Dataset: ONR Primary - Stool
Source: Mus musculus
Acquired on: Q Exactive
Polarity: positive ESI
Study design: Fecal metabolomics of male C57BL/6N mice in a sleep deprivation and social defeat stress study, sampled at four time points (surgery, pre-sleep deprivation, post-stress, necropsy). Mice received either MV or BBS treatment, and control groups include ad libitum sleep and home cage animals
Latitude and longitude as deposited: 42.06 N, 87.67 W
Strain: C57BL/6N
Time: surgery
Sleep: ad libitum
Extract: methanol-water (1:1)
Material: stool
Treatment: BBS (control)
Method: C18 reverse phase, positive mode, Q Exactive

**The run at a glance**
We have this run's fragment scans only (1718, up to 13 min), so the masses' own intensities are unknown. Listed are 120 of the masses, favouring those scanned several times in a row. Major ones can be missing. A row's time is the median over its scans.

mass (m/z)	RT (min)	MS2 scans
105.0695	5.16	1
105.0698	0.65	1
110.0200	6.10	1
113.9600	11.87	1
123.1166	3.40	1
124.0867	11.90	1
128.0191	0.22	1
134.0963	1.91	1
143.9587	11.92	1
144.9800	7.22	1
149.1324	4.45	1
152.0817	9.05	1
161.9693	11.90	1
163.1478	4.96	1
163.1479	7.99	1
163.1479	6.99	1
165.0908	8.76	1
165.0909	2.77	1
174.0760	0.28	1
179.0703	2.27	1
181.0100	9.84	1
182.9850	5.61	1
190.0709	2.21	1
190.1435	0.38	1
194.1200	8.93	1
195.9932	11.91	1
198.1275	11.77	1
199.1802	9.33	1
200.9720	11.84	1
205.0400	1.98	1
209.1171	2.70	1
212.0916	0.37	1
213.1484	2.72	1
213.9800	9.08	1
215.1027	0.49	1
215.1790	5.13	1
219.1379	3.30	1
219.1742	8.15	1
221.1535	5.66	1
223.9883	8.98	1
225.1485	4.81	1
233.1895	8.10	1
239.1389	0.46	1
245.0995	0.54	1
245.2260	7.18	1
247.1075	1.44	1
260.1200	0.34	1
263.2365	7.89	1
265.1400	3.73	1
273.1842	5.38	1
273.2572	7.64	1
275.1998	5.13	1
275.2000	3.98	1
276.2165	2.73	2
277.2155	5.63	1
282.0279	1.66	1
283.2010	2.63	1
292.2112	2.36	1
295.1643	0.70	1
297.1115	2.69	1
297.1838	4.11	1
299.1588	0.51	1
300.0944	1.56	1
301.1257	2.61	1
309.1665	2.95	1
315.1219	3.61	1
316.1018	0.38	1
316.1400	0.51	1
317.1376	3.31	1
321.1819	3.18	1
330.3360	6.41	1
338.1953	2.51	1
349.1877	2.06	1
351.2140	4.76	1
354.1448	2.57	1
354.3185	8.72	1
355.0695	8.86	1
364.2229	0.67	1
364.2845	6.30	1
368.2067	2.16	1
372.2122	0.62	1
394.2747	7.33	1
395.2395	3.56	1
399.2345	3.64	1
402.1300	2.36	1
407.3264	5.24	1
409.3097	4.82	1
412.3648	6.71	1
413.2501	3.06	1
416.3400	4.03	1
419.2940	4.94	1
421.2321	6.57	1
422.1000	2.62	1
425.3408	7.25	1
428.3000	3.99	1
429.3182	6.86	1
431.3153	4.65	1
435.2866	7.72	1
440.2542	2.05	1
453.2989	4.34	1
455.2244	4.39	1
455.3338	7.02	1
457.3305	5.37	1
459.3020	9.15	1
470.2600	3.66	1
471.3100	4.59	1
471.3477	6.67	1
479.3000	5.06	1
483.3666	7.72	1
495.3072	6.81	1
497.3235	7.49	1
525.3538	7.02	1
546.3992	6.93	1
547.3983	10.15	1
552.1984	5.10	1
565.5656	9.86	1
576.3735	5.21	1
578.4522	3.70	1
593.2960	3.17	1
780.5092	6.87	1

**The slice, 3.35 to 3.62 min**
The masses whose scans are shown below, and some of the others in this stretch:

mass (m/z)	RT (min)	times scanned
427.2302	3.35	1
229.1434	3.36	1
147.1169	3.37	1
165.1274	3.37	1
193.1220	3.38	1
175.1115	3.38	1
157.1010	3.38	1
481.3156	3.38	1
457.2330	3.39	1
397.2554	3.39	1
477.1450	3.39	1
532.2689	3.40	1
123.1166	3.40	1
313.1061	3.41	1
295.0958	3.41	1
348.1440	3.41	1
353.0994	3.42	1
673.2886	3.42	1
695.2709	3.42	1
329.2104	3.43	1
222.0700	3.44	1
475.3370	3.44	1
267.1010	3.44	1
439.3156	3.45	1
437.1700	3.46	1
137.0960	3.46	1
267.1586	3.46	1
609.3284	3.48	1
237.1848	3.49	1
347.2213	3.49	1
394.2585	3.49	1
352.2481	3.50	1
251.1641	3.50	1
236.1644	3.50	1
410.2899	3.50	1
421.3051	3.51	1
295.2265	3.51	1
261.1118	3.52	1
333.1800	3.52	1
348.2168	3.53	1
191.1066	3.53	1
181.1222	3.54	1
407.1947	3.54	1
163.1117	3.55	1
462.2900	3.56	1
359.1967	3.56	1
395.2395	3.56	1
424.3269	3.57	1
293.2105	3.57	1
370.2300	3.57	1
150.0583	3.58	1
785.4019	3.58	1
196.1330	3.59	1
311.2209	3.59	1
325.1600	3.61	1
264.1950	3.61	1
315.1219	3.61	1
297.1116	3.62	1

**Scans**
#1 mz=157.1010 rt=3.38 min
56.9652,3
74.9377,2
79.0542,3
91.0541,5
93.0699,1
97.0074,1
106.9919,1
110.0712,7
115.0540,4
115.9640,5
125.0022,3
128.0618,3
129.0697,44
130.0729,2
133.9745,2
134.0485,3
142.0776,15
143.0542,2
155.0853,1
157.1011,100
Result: The ion is C12H13+. Estimated probability 1.00.
Peak formulas, by exact mass: 157.1011 = precursor | 142.0776 = C11H10+• | 129.0697 = C10H9+ loss of C2H4 | 115.0540 = C9H7+ loss of C3H6 | 91.0541 = C7H7+ loss of C5H6 | 79.0542 = C6H7+ loss of C6H6

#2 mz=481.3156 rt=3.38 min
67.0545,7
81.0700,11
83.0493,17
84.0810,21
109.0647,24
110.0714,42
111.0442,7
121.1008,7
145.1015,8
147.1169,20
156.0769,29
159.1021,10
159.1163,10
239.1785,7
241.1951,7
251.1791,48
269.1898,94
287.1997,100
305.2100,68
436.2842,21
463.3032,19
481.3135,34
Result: Low-mass fragments fit 159.1163 C12H15+, 159.1021 C8H15O3+, 156.0769 C6H10N3O2+, 147.1169 C11H15+, 145.1015 C11H13+, 121.1008 C9H13+, 111.0442 C6H7O2+, 110.0714 C5H8N3+, 109.0647 C7H9O+, 84.0810 C5H10N+, 83.0493 C5H7O+, 81.0700 C6H9+, 67.0545 C5H7+. Possible markers: 110.0714 (histidine immonium), 84.0810 (lysine or pipecolate immonium). Ranked ion formulas (unconfirmed): C28H41N4O3+ 0.11. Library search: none.

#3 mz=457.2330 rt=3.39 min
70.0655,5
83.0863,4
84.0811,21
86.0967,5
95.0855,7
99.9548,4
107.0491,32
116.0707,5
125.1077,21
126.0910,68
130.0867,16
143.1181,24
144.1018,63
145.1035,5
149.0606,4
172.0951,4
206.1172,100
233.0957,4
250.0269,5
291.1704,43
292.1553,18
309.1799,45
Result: Ranked ion formulas (unconfirmed): C25H33N2O6+ 0.65. Assuming C25H33N2O6+: assigned ions: 309.1799 C16H25N2O4+, 292.1553 C16H22NO4+, 291.1704 C16H23N2O3+, 233.0957 C17H13O+, 206.1172 C12H16NO2+, 149.0606 C9H9O2+, 144.1018 C7H14NO2+, 143.1181 C7H15N2O+, 130.0867 C6H12NO2+, 126.0910 C7H12NO+, 125.1077 C7H13N2+, 116.0707 C5H10NO2+, 107.0491 C7H7O+, 95.0855 C7H11+, 86.0967 C5H12N+, 84.0811 C5H10N+, 70.0655 C4H8N+. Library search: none.

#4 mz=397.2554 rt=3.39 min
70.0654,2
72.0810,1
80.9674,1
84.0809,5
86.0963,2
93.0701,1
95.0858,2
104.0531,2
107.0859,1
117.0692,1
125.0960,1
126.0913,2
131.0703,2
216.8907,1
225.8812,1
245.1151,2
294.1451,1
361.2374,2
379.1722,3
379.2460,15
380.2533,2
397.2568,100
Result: Neutral losses: H2O to 379.2460. Low-mass fragments fit 131.0703 C6H11O3+, 126.0913 C7H12NO+, 125.0960 C8H13O+, 117.0692 C9H9+, 107.0859 C8H11+, 95.0858 C7H11+, 93.0701 C7H9+, 86.0963 C5H12N+, 84.0809 C5H10N+, 72.0810 C4H10N+, 70.0654 C4H8N+. Possible markers: 84.0809 (lysine or pipecolate immonium). No confident formula. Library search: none.

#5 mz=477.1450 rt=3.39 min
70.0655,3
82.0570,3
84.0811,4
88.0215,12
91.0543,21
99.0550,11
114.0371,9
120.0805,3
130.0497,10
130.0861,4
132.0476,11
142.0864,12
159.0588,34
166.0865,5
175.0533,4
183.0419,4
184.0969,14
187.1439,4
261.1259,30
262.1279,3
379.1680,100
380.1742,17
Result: Ion C19H30N2O8PS+, likely [M+H]+ of C19H29N2O8PS; structure open. Estimated probability 0.94. Likely class: Carboxylic acids and derivatives.
Candidates for C19H29N2O8PS [M+H]+, with the chance of each: 22% CC(C)(COP(=O)(O)O)C(O)C(=O)NCCC(=O)NCCSC(=O)Cc1ccccc1 (in silico) | 78% something else
Peak formulas, by exact mass: 379.1680 = C19H27N2O4S+ loss of H3PO4 | 184.0969 = C9H14NO3+ | 183.0419 = C5H12O5P+ | 166.0865 = C9H12NO2+ | 159.0588 = C6H11N2OS+ | 142.0864 = C7H12NO2+ | 132.0476 = C5H10NOS+ | 130.0497 = C5H8NO3+ | 114.0371 = C5H8NS+ | 99.0550 = C4H7N2O+ | 91.0543 = C7H7+ | 88.0215 = C3H6NS+

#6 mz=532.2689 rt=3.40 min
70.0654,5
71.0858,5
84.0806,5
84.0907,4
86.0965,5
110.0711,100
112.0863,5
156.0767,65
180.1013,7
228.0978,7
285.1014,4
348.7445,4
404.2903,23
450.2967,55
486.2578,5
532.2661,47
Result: Low-mass fragments fit 156.0767 C6H10N3O2+, 110.0711 C5H8N3+, 70.0654 C4H8N+. Possible markers: 110.0711 (histidine immonium). Ranked ion formulas (unconfirmed): C24H42N3O8S+ 0.13. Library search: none.

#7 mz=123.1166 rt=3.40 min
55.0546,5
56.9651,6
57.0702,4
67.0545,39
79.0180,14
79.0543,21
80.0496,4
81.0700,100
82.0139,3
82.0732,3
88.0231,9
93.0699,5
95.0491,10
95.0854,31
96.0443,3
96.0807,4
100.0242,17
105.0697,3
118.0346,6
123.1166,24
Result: The ion is C9H15+. Possibly formed in the source. Estimated probability 1.00.
Peak formulas, by exact mass: 123.1166 = precursor | 95.0854 = C7H11+ loss of C2H4 | 93.0699 = C7H9+ loss of C2H6 | 81.0700 = C6H9+ loss of C3H6 | 79.0543 = C6H7+ loss of C3H8 | 67.0545 = C5H7+ loss of C4H8 | 55.0546 = C4H7+ loss of C5H8

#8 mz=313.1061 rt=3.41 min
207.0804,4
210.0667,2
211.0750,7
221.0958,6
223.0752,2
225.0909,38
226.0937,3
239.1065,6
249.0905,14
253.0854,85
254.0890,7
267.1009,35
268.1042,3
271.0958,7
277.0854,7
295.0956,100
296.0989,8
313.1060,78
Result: Ion C18H17O5+, likely [M+H]+ of C18H16O5; structure open. Estimated probability 0.90.
Peak formulas, by exact mass: 313.1060 = precursor | 295.0956 = C18H15O4+ loss of H2O | 277.0854 = C18H13O3+ loss of 2 H2O | 271.0958 = C16H15O4+ loss of C2H2O | 267.1009 = C17H15O3+ loss of CH2O2 | 253.0854 = C16H13O3+ loss of C2H4O2 | 249.0905 = C17H13O2+ loss of CH2O2 + H2O | 239.1065 = C16H15O2+ loss of C2H2O3 | 225.0909 = C15H13O2+ loss of C3H4O3 | 221.0958 = C16H13O+ loss of C2H4O4 | 211.0750 = C14H11O2+ | 207.0804 = C15H11O+

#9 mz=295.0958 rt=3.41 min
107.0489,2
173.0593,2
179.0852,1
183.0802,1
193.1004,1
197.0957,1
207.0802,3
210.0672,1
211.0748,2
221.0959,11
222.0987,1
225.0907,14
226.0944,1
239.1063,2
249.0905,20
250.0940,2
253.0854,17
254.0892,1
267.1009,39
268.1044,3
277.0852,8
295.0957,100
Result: Appears at about the same time as scan 8, and the two masses fit one molecule, C18H16O5, as [M+H]+ there and [M+H-H2O]+ here. So this ion is probably C18H15O4+.
Peak formulas, by exact mass: 295.0957 = precursor | 277.0852 = C18H13O3+ loss of H2O | 267.1009 = C17H15O3+ loss of CO | 253.0854 = C16H13O3+ loss of C2H2O | 249.0905 = C17H13O2+ loss of CH2O2 | 239.1063 = C16H15O2+ loss of C2O2 | 225.0907 = C15H13O2+ loss of C3H2O2 | 221.0959 = C16H13O+ loss of C2H2O3 | 211.0748 = C14H11O2+ loss of C4H4O2 | 207.0802 = C15H11O+ loss of C3H4O3 | 107.0489 = C7H7O+

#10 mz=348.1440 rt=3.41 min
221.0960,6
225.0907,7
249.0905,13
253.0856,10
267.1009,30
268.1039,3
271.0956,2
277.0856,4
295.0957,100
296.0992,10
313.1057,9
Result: Ion C18H22NO6+, likely [M+NH4]+ of C18H18O6; structure open. Estimated probability 0.97.
Candidates for C18H18O6 [M+NH4]+, with the chance of each: 9% O=C(O)CCc1ccc(O)c(-c2cc(CCC(=O)O)ccc2O)c1 | 4% 2,2-bis(3-hydroxyphenyl)hexanedioic acid, O=C(O)CCCC(C(=O)O)(c1cccc(O)c1)c1cccc(O)c1 | 3% O=C(O)CCc1cccc(O)c1-c1c(O)cccc1CCC(=O)O (in silico) | 84% something else
Peak formulas, by exact mass: 313.1057 = C18H17O5+ loss of H2O + NH3 | 295.0957 = C18H15O4+ loss of 2 H2O + NH3 | 267.1009 = C17H15O3+ | 253.0856 = C16H13O3+ | 249.0905 = C17H13O2+ | 225.0907 = C15H13O2+ | 221.0960 = C16H13O+

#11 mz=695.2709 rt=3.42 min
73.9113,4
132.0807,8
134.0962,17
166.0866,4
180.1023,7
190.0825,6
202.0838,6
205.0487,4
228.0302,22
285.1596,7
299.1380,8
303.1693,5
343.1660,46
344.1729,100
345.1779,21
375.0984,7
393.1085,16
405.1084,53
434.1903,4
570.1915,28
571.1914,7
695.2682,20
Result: Low-mass fragments fit 134.0962 C9H12N+, 132.0807 C9H10N+. No confident formula. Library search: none.

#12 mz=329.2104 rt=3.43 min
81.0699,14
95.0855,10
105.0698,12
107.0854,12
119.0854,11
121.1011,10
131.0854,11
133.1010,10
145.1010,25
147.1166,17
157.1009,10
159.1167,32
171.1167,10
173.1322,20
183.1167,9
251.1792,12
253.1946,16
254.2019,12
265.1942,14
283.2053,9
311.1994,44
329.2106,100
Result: The ion is C21H29O3+. A better scan would help confirm this. Estimated probability 0.97.
Peak formulas, by exact mass: 329.2106 = precursor | 311.1994 = C21H27O2+ loss of H2O | 283.2053 = C20H27O+ loss of CH2O2 | 265.1942 = C20H25+ loss of CH2O2 + H2O | 254.2019 = C19H26+• | 253.1946 = C19H25+ loss of C2H4O3 | 251.1792 = C19H23+ loss of C2H6O3 | 183.1167 = C14H15+ | 173.1322 = C13H17+ | 171.1167 = C13H15+ | 159.1167 = C12H15+ | 157.1009 = C12H13+ | 147.1166 = C11H15+ | 145.1010 = C11H13+ | 133.1010 = C10H13+ | 131.0854 = C10H11+ | 121.1011 = C9H13+ | 119.0854 = C9H11+ | 107.0854 = C8H11+ | 105.0698 = C8H9+ | 95.0855 = C7H11+ | 81.0699 = C6H9+

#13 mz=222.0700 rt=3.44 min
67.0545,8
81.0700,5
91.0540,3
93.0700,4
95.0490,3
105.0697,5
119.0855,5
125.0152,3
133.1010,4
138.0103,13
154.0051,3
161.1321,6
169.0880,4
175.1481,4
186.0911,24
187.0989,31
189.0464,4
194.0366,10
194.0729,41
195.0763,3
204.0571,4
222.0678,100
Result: Ion C12H13ClNO+, likely [M+H]+ of C12H12ClNO; structure open. Estimated probability 0.75.
Peak formulas, by exact mass: 222.0678 = precursor | 204.0571 = C12H11ClN+ loss of H2O | 194.0729 = C11H13ClN+ loss of CO | 194.0366 = C10H9ClNO+ loss of C2H4 | 187.0989 = C12H13NO+• | 186.0911 = C12H12NO+ loss of HCl | 154.0051 = C7H5ClNO+ loss of C5H8 | 138.0103 = C7H5ClN+ loss of C5H8O | 133.1010 = C10H13+ loss of C2ClNO | 125.0152 = C7H6Cl+ loss of C5H7NO | 119.0855 = C9H11+ | 105.0697 = C8H9+ | 95.0490 = C6H7O+ | 93.0700 = C7H9+ | 91.0540 = C7H7+ | 81.0700 = C6H9+ | 67.0545 = C5H7+

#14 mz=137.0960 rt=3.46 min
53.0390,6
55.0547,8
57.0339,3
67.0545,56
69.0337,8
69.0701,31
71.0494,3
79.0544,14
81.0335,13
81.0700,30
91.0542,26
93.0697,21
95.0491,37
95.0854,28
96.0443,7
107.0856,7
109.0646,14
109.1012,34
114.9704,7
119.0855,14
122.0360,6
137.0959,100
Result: The ion is C9H13O+. Estimated probability 1.00.
Peak formulas, by exact mass: 137.0959 = precursor | 119.0855 = C9H11+ loss of H2O | 109.1012 = C8H13+ loss of CO | 109.0646 = C7H9O+ loss of C2H4 | 107.0856 = C8H11+ loss of CH2O | 95.0854 = C7H11+ loss of C2H2O | 95.0491 = C6H7O+ loss of C3H6 | 93.0697 = C7H9+ loss of C2H4O | 91.0542 = C7H7+ loss of C2H6O | 81.0700 = C6H9+ loss of C3H4O | 81.0335 = C5H5O+ loss of C4H8 | 79.0544 = C6H7+ loss of C3H6O | 71.0494 = C4H7O+ loss of C5H6 | 69.0701 = C5H9+ loss of C4H4O | 69.0337 = C4H5O+ loss of C5H8 | 67.0545 = C5H7+ loss of C4H6O | 57.0339 = C3H5O+ loss of C6H8 | 55.0547 = C4H7+ loss of C5H6O | 53.0390 = C4H5+ loss of C5H8O

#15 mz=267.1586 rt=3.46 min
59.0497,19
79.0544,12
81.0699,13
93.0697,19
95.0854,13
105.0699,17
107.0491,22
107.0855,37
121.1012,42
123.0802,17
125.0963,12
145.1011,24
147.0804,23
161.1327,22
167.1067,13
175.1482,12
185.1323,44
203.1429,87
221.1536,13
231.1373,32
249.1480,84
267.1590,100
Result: Ion C15H23O4+, likely [M+H]+ of C15H22O4; structure open. Estimated probability 0.94.
Peak formulas, by exact mass: 267.1590 = precursor | 249.1480 = C15H21O3+ loss of H2O | 231.1373 = C15H19O2+ loss of 2 H2O | 221.1536 = C14H21O2+ loss of CH2O2 | 203.1429 = C14H19O+ loss of CH2O2 + H2O | 185.1323 = C14H17+ | 175.1482 = C13H19+ loss of C2H4O4 | 167.1067 = C10H15O2+ | 161.1327 = C12H17+ | 147.0804 = C10H11O+ | 145.1011 = C11H13+ | 125.0963 = C8H13O+ | 123.0802 = C8H11O+ | 121.1012 = C9H13+ | 107.0855 = C8H11+ | 107.0491 = C7H7O+ | 105.0699 = C8H9+ | 95.0854 = C7H11+ | 93.0697 = C7H9+ | 81.0699 = C6H9+ | 79.0544 = C6H7+ | 59.0497 = C3H7O+

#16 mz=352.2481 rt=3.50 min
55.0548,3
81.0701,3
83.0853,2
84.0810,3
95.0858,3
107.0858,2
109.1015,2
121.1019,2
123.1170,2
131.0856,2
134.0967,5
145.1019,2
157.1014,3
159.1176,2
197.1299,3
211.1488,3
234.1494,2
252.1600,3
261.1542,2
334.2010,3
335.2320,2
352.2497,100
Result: The ion is C20H34NO4+. Estimated probability 0.98.
Peak formulas, by exact mass: 352.2497 = precursor | 252.1600 = C14H22NO3+ | 234.1494 = C14H20NO2+ | 159.1176 = C12H15+ | 157.1014 = C12H13+ | 145.1019 = C11H13+ | 131.0856 = C10H11+ | 123.1170 = C9H15+ | 121.1019 = C9H13+ | 109.1015 = C8H13+ | 107.0858 = C8H11+ | 95.0858 = C7H11+ | 83.0853 = C6H11+ | 81.0701 = C6H9+ | 55.0548 = C4H7+

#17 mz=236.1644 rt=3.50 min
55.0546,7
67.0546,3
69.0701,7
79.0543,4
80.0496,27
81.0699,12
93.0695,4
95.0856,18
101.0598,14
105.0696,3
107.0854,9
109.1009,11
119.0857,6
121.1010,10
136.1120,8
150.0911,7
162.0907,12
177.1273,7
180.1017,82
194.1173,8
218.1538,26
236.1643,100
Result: The ion is C14H22NO2+. Estimated probability 0.99.
Peak formulas, by exact mass: 236.1643 = precursor | 218.1538 = C14H20NO+ loss of H2O | 194.1173 = C11H16NO2+ loss of C3H6 | 180.1017 = C10H14NO2+ loss of C4H8 | 177.1273 = C12H17O+ loss of C2H5NO | 162.0907 = C10H12NO+ loss of C4H10O | 150.0911 = C9H12NO+ loss of C5H10O | 136.1120 = C9H14N+ | 121.1010 = C9H13+ | 119.0857 = C9H11+ | 109.1009 = C8H13+ | 107.0854 = C8H11+ | 105.0696 = C8H9+ | 101.0598 = C5H9O2+ | 95.0856 = C7H11+ | 93.0695 = C7H9+ | 81.0699 = C6H9+ | 80.0496 = C5H6N+ | 79.0543 = C6H7+ | 69.0701 = C5H9+ | 67.0546 = C5H7+ | 55.0546 = C4H7+

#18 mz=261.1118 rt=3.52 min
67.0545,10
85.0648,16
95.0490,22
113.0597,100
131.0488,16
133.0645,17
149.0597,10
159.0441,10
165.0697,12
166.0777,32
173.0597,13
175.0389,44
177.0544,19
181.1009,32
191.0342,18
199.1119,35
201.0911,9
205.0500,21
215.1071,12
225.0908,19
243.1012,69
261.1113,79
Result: The ion is C15H17O4+. Estimated probability 1.00.
Peak formulas, by exact mass: 261.1113 = precursor | 243.1012 = C15H15O3+ loss of H2O | 225.0908 = C15H13O2+ loss of 2 H2O | 215.1071 = C14H15O2+ loss of CH2O2 | 205.0500 = C11H9O4+ loss of C4H8 | 201.0911 = C13H13O2+ loss of C2H4O2 | 199.1119 = C14H15O+ loss of CH2O3 | 191.0342 = C10H7O4+ loss of C5H10 | 181.1009 = C14H13+ loss of CH4O4 | 177.0544 = C10H9O3+ loss of C5H8O | 175.0389 = C10H7O3+ loss of C5H10O | 173.0597 = C11H9O2+ loss of C4H8O2 | 166.0777 = C13H10+• | 165.0697 = C13H9+ | 159.0441 = C10H7O2+ | 149.0597 = C9H9O2+ | 133.0645 = C9H9O+ | 131.0488 = C9H7O+ | 113.0597 = C6H9O2+ | 95.0490 = C6H7O+ | 85.0648 = C5H9O+ | 67.0545 = C5H7+

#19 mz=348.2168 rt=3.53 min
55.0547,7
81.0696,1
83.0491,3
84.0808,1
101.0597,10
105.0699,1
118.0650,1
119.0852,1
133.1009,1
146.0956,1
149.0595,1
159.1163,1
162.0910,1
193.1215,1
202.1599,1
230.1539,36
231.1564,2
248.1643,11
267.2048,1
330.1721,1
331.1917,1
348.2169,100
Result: Best ion formula, uncertain: C20H30NO4+. Estimated probability 0.89.
Candidates for C20H30NO4 [M]+, with the chance of each: 13% O=C(O)CCCCCCCC=Cc1cccc[n+]1CCCCC(=O)O (in silico) | 4% O=C(O)CCCCCCCC=Cc1ccc[n+](CCCCC(=O)O)c1 (in silico) | 83% something else
Peak formulas, by exact mass: 348.2169 = precursor | 248.1643 = C15H22NO2+ | 230.1539 = C15H20NO+ | 118.0650 = C8H8N+ | 101.0597 = C5H9O2+ | 83.0491 = C5H7O+ | 55.0547 = C4H7+

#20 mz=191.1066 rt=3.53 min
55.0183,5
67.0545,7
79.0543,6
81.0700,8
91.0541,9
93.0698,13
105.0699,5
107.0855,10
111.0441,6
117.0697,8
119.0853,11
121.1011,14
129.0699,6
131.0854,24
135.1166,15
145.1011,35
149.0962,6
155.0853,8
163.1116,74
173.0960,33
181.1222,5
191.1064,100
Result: The ion is C12H15O2+. Estimated probability 1.00.
Candidates, with the chance of each: 9% CCC=Cc1oc(O)c2c1CCC=C2 as [M+H]+ | 5% O=C1CC2CCC(=O)C2CC=CCCO1 as [M+H-H2O]+ | 4% O=C(O)CCCCCCC1=CC=CC1=O as [M+H-H2O]+ (in silico) | 82% something else
Peak formulas, by exact mass: 191.1064 = precursor | 173.0960 = C12H13O+ loss of H2O | 163.1116 = C11H15O+ loss of CO | 155.0853 = C12H11+ loss of 2 H2O | 149.0962 = C10H13O+ loss of C2H2O | 145.1011 = C11H13+ loss of CH2O2 | 135.1166 = C10H15+ loss of C2O2 | 131.0854 = C10H11+ loss of C2H4O2 | 129.0699 = C10H9+ loss of C2H6O2 | 121.1011 = C9H13+ loss of C3H2O2 | 119.0853 = C9H11+ loss of C3H4O2 | 117.0697 = C9H9+ loss of C3H6O2 | 111.0441 = C6H7O2+ loss of C6H8 | 107.0855 = C8H11+ loss of C4H4O2 | 105.0699 = C8H9+ loss of C4H6O2 | 93.0698 = C7H9+ loss of C5H6O2 | 91.0541 = C7H7+ | 81.0700 = C6H9+ | 79.0543 = C6H7+ | 67.0545 = C5H7+ | 55.0183 = C3H3O+

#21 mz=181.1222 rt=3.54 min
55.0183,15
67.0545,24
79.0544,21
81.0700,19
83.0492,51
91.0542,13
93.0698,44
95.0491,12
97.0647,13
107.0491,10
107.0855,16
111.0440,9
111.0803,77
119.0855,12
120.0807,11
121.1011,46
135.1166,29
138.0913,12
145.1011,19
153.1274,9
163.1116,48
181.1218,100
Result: Precursor ion composition C11H17O2+; no structure assigned.
Peak formulas, by exact mass: 181.1218 = precursor | 163.1116 = C11H15O+ loss of H2O | 153.1274 = C10H17O+ loss of CO | 145.1011 = C11H13+ loss of 2 H2O | 135.1166 = C10H15+ loss of CH2O2 | 121.1011 = C9H13+ loss of C2H4O2 | 119.0855 = C9H11+ loss of C2H6O2 | 111.0803 = C7H11O+ loss of C4H6O | 111.0440 = C6H7O2+ loss of C5H10 | 107.0855 = C8H11+ loss of C3H6O2 | 107.0491 = C7H7O+ loss of C4H10O | 97.0647 = C6H9O+ loss of C5H8O | 95.0491 = C6H7O+ loss of C5H10O | 93.0698 = C7H9+ loss of C4H8O2 | 91.0542 = C7H7+ loss of C4H10O2 | 83.0492 = C5H7O+ loss of C6H10O | 81.0700 = C6H9+ | 79.0544 = C6H7+ | 67.0545 = C5H7+ | 55.0183 = C3H3O+

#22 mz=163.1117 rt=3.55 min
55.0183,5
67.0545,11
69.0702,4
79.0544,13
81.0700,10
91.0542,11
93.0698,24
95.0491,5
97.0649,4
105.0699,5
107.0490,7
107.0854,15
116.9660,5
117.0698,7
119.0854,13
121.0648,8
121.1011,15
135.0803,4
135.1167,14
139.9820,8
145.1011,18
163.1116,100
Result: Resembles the [M+H-2H2O]+ spectrum of Dihydrojasmonic Acid (CCCCCC1C(=O)CCC1CC(=O)O, m/z 177.1274); the precursor differs by -CH2. Ion formula C11H15O+. Treat the relationship as a lead only.
Peak formulas, by exact mass: 163.1116 = precursor | 145.1011 = C11H13+ loss of H2O | 135.1167 = C10H15+ loss of CO | 135.0803 = C9H11O+ loss of C2H4 | 121.1011 = C9H13+ loss of C2H2O | 121.0648 = C8H9O+ loss of C3H6 | 119.0854 = C9H11+ loss of C2H4O | 117.0698 = C9H9+ loss of C2H6O | 107.0854 = C8H11+ loss of C3H4O | 107.0490 = C7H7O+ loss of C4H8 | 105.0699 = C8H9+ loss of C3H6O | 97.0649 = C6H9O+ loss of C5H6 | 95.0491 = C6H7O+ loss of C5H8 | 93.0698 = C7H9+ loss of C4H6O | 91.0542 = C7H7+ loss of C4H8O | 81.0700 = C6H9+ loss of C5H6O | 79.0544 = C6H7+ loss of C5H8O | 69.0702 = C5H9+ loss of C6H6O | 67.0545 = C5H7+ loss of C6H8O | 55.0183 = C3H3O+

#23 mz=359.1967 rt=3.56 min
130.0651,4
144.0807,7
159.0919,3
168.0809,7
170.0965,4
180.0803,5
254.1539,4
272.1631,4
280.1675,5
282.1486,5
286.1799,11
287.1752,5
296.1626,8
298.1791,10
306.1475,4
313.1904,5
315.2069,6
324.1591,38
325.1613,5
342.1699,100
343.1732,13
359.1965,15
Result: Ion C20H27N2O4+, likely [M+H]+ of C20H26N2O4; structure open. Estimated probability 0.90.
Candidates for C20H26N2O4 [M+H]+, with the chance of each: 17% O=C(O)CCCCCCCC1NC(C(=O)O)Cc2c1[nH]c1ccccc21 (in silico) | 83% something else
Peak formulas, by exact mass: 359.1965 = precursor | 342.1699 = C20H24NO4+ loss of NH3 | 324.1591 = C20H22NO3+ loss of H2O + NH3 | 315.2069 = C19H27N2O2+ loss of CO2 | 313.1904 = C19H25N2O2+ loss of CH2O2 | 306.1475 = C20H20NO2+ loss of 2 H2O + NH3 | 298.1791 = C19H24NO2+ loss of CH3NO2 | 287.1752 = C17H23N2O2+ loss of C3H4O2 | 286.1799 = C18H24NO2+ loss of C2H3NO2 | 282.1486 = C18H20NO2+ loss of C2H7NO2 | 180.0803 = C13H10N+ | 170.0965 = C12H12N+ | 168.0809 = C12H10N+ | 144.0807 = C10H10N+

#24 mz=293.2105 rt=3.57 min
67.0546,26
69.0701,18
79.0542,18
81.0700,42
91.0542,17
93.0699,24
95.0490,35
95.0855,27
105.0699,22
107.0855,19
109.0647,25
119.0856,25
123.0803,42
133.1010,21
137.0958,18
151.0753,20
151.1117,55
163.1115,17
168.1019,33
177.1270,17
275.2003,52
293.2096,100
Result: The ion is C18H29O3+. Estimated probability 1.00. Likely class: Fatty Acyls.
Peak formulas, by exact mass: 293.2096 = precursor | 275.2003 = C18H27O2+ loss of H2O | 177.1270 = C12H17O+ | 163.1115 = C11H15O+ | 151.1117 = C10H15O+ | 151.0753 = C9H11O2+ | 137.0958 = C9H13O+ | 133.1010 = C10H13+ | 123.0803 = C8H11O+ | 119.0856 = C9H11+ | 109.0647 = C7H9O+ | 107.0855 = C8H11+ | 105.0699 = C8H9+ | 95.0855 = C7H11+ | 95.0490 = C6H7O+ | 93.0699 = C7H9+ | 91.0542 = C7H7+ | 81.0700 = C6H9+ | 79.0542 = C6H7+ | 69.0701 = C5H9+ | 67.0546 = C5H7+

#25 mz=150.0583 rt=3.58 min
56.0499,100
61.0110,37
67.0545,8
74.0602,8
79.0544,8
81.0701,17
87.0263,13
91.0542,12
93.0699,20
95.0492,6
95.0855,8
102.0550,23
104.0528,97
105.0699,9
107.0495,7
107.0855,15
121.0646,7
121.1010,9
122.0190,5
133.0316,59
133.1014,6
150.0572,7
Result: Tentative: Methionine (C5H11NO2S, [M+H]+), CSCCC(N)C(=O)O, or a close isomer.
Peak formulas, by exact mass: 150.0572 = precursor | 133.0316 = C5H9O2S+ loss of NH3 | 104.0528 = C4H10NS+ loss of CH2O2 | 102.0550 = C4H8NO2+ loss of CH4S | 87.0263 = C4H7S+ loss of CH5NO2 | 74.0602 = C3H8NO+ loss of C2H4OS | 61.0110 = C2H5S+ loss of C3H7NO2 | 56.0499 = C3H6N+ loss of C2H6O2S

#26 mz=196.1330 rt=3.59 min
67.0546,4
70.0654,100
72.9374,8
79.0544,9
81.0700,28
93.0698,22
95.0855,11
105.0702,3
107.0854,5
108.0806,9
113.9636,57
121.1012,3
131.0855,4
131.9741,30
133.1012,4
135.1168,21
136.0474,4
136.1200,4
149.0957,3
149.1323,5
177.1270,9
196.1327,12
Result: The ion is C11H18NO2+. Estimated probability 0.99.
Candidates for C11H19NO3 [M+H-H2O]+, with the chance of each: 8% 1-(4-methylpentanoyl)pyrrolidine-2-carboxylic acid, CC(C)CCC(=O)N1CCCC1C(=O)O (in silico) | 6% 1-hexanoylpyrrolidine-2-carboxylic acid, CCCCCC(=O)N1CCCC1C(=O)O | 86% something else
Peak formulas, by exact mass: 196.1327 = precursor | 135.1168 = C10H15+ loss of CH3NO2 | 133.1012 = C10H13+ loss of CH5NO2 | 131.0855 = C10H11+ | 108.0806 = C7H10N+ loss of C4H8O2 | 107.0854 = C8H11+ loss of C3H7NO2 | 95.0855 = C7H11+ | 93.0698 = C7H9+ | 81.0700 = C6H9+ | 79.0544 = C6H7+ | 70.0654 = C4H8N+

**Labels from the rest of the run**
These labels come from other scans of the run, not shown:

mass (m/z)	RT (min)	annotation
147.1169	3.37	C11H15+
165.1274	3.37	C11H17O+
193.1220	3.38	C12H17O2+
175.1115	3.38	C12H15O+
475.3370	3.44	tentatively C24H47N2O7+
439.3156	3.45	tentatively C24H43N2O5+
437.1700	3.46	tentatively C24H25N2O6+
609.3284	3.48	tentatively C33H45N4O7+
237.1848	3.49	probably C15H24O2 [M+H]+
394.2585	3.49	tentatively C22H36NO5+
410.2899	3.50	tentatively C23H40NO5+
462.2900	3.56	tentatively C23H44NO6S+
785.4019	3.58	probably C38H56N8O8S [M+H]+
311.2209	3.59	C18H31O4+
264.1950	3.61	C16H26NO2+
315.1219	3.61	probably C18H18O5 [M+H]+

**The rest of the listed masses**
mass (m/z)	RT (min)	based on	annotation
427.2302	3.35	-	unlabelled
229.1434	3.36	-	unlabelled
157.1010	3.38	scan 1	C12H13+
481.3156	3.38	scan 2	unlabelled
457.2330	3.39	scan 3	unlabelled
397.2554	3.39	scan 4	unlabelled
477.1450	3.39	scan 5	probably C19H29N2O8PS [M+H]+
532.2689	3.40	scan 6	unlabelled
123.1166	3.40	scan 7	C9H15+
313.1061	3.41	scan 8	probably C18H16O5 [M+H]+
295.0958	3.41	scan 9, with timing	probably [M+H-H2O]+ of the molecule that gives 313.1061 (C18H16O5)
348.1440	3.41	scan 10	probably C18H18O6 [M+NH4]+
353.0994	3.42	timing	probably [M+Na]+ of the molecule that gives 348.1440 (C18H18O6)
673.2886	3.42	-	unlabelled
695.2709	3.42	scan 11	unlabelled
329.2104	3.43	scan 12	probably C21H29O3+
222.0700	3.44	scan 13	probably C12H12ClNO [M+H]+
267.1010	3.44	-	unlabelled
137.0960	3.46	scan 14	C9H13O+
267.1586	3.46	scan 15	probably C15H22O4 [M+H]+
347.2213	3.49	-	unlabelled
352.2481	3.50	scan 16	C20H34NO4+
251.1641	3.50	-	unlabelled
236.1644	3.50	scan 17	C14H22NO2+
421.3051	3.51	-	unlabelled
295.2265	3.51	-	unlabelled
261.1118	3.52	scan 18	C15H17O4+
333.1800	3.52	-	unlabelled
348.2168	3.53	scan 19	tentatively C20H30NO4+
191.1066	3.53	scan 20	C12H15O2+
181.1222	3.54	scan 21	C11H17O2+
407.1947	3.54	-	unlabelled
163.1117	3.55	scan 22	C11H15O+
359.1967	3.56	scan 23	probably C20H26N2O4 [M+H]+
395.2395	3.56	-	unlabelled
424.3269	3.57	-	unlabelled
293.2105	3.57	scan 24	C18H29O3+
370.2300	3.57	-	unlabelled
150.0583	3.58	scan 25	tentatively Methionine or an isomer, C5H11NO2S [M+H]+
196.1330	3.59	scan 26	C11H18NO2+
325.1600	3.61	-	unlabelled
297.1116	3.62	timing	probably [M+H-H2O]+ of the molecule that gives 315.1219 (C18H18O5)

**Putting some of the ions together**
- At 3.41 min, 2 masses probably come from one molecule, C18H16O5: 313.1061 [M+H]+ and 295.0958 [M+H-H2O]+.
- At 3.41 min, 2 masses probably come from one molecule, C18H18O6: 348.1440 [M+NH4]+ and 353.0994 [M+Na]+.
- At 3.61 min, 2 masses probably come from one molecule, C18H18O5: 315.1219 [M+H]+ and 297.1116 [M+H-H2O]+.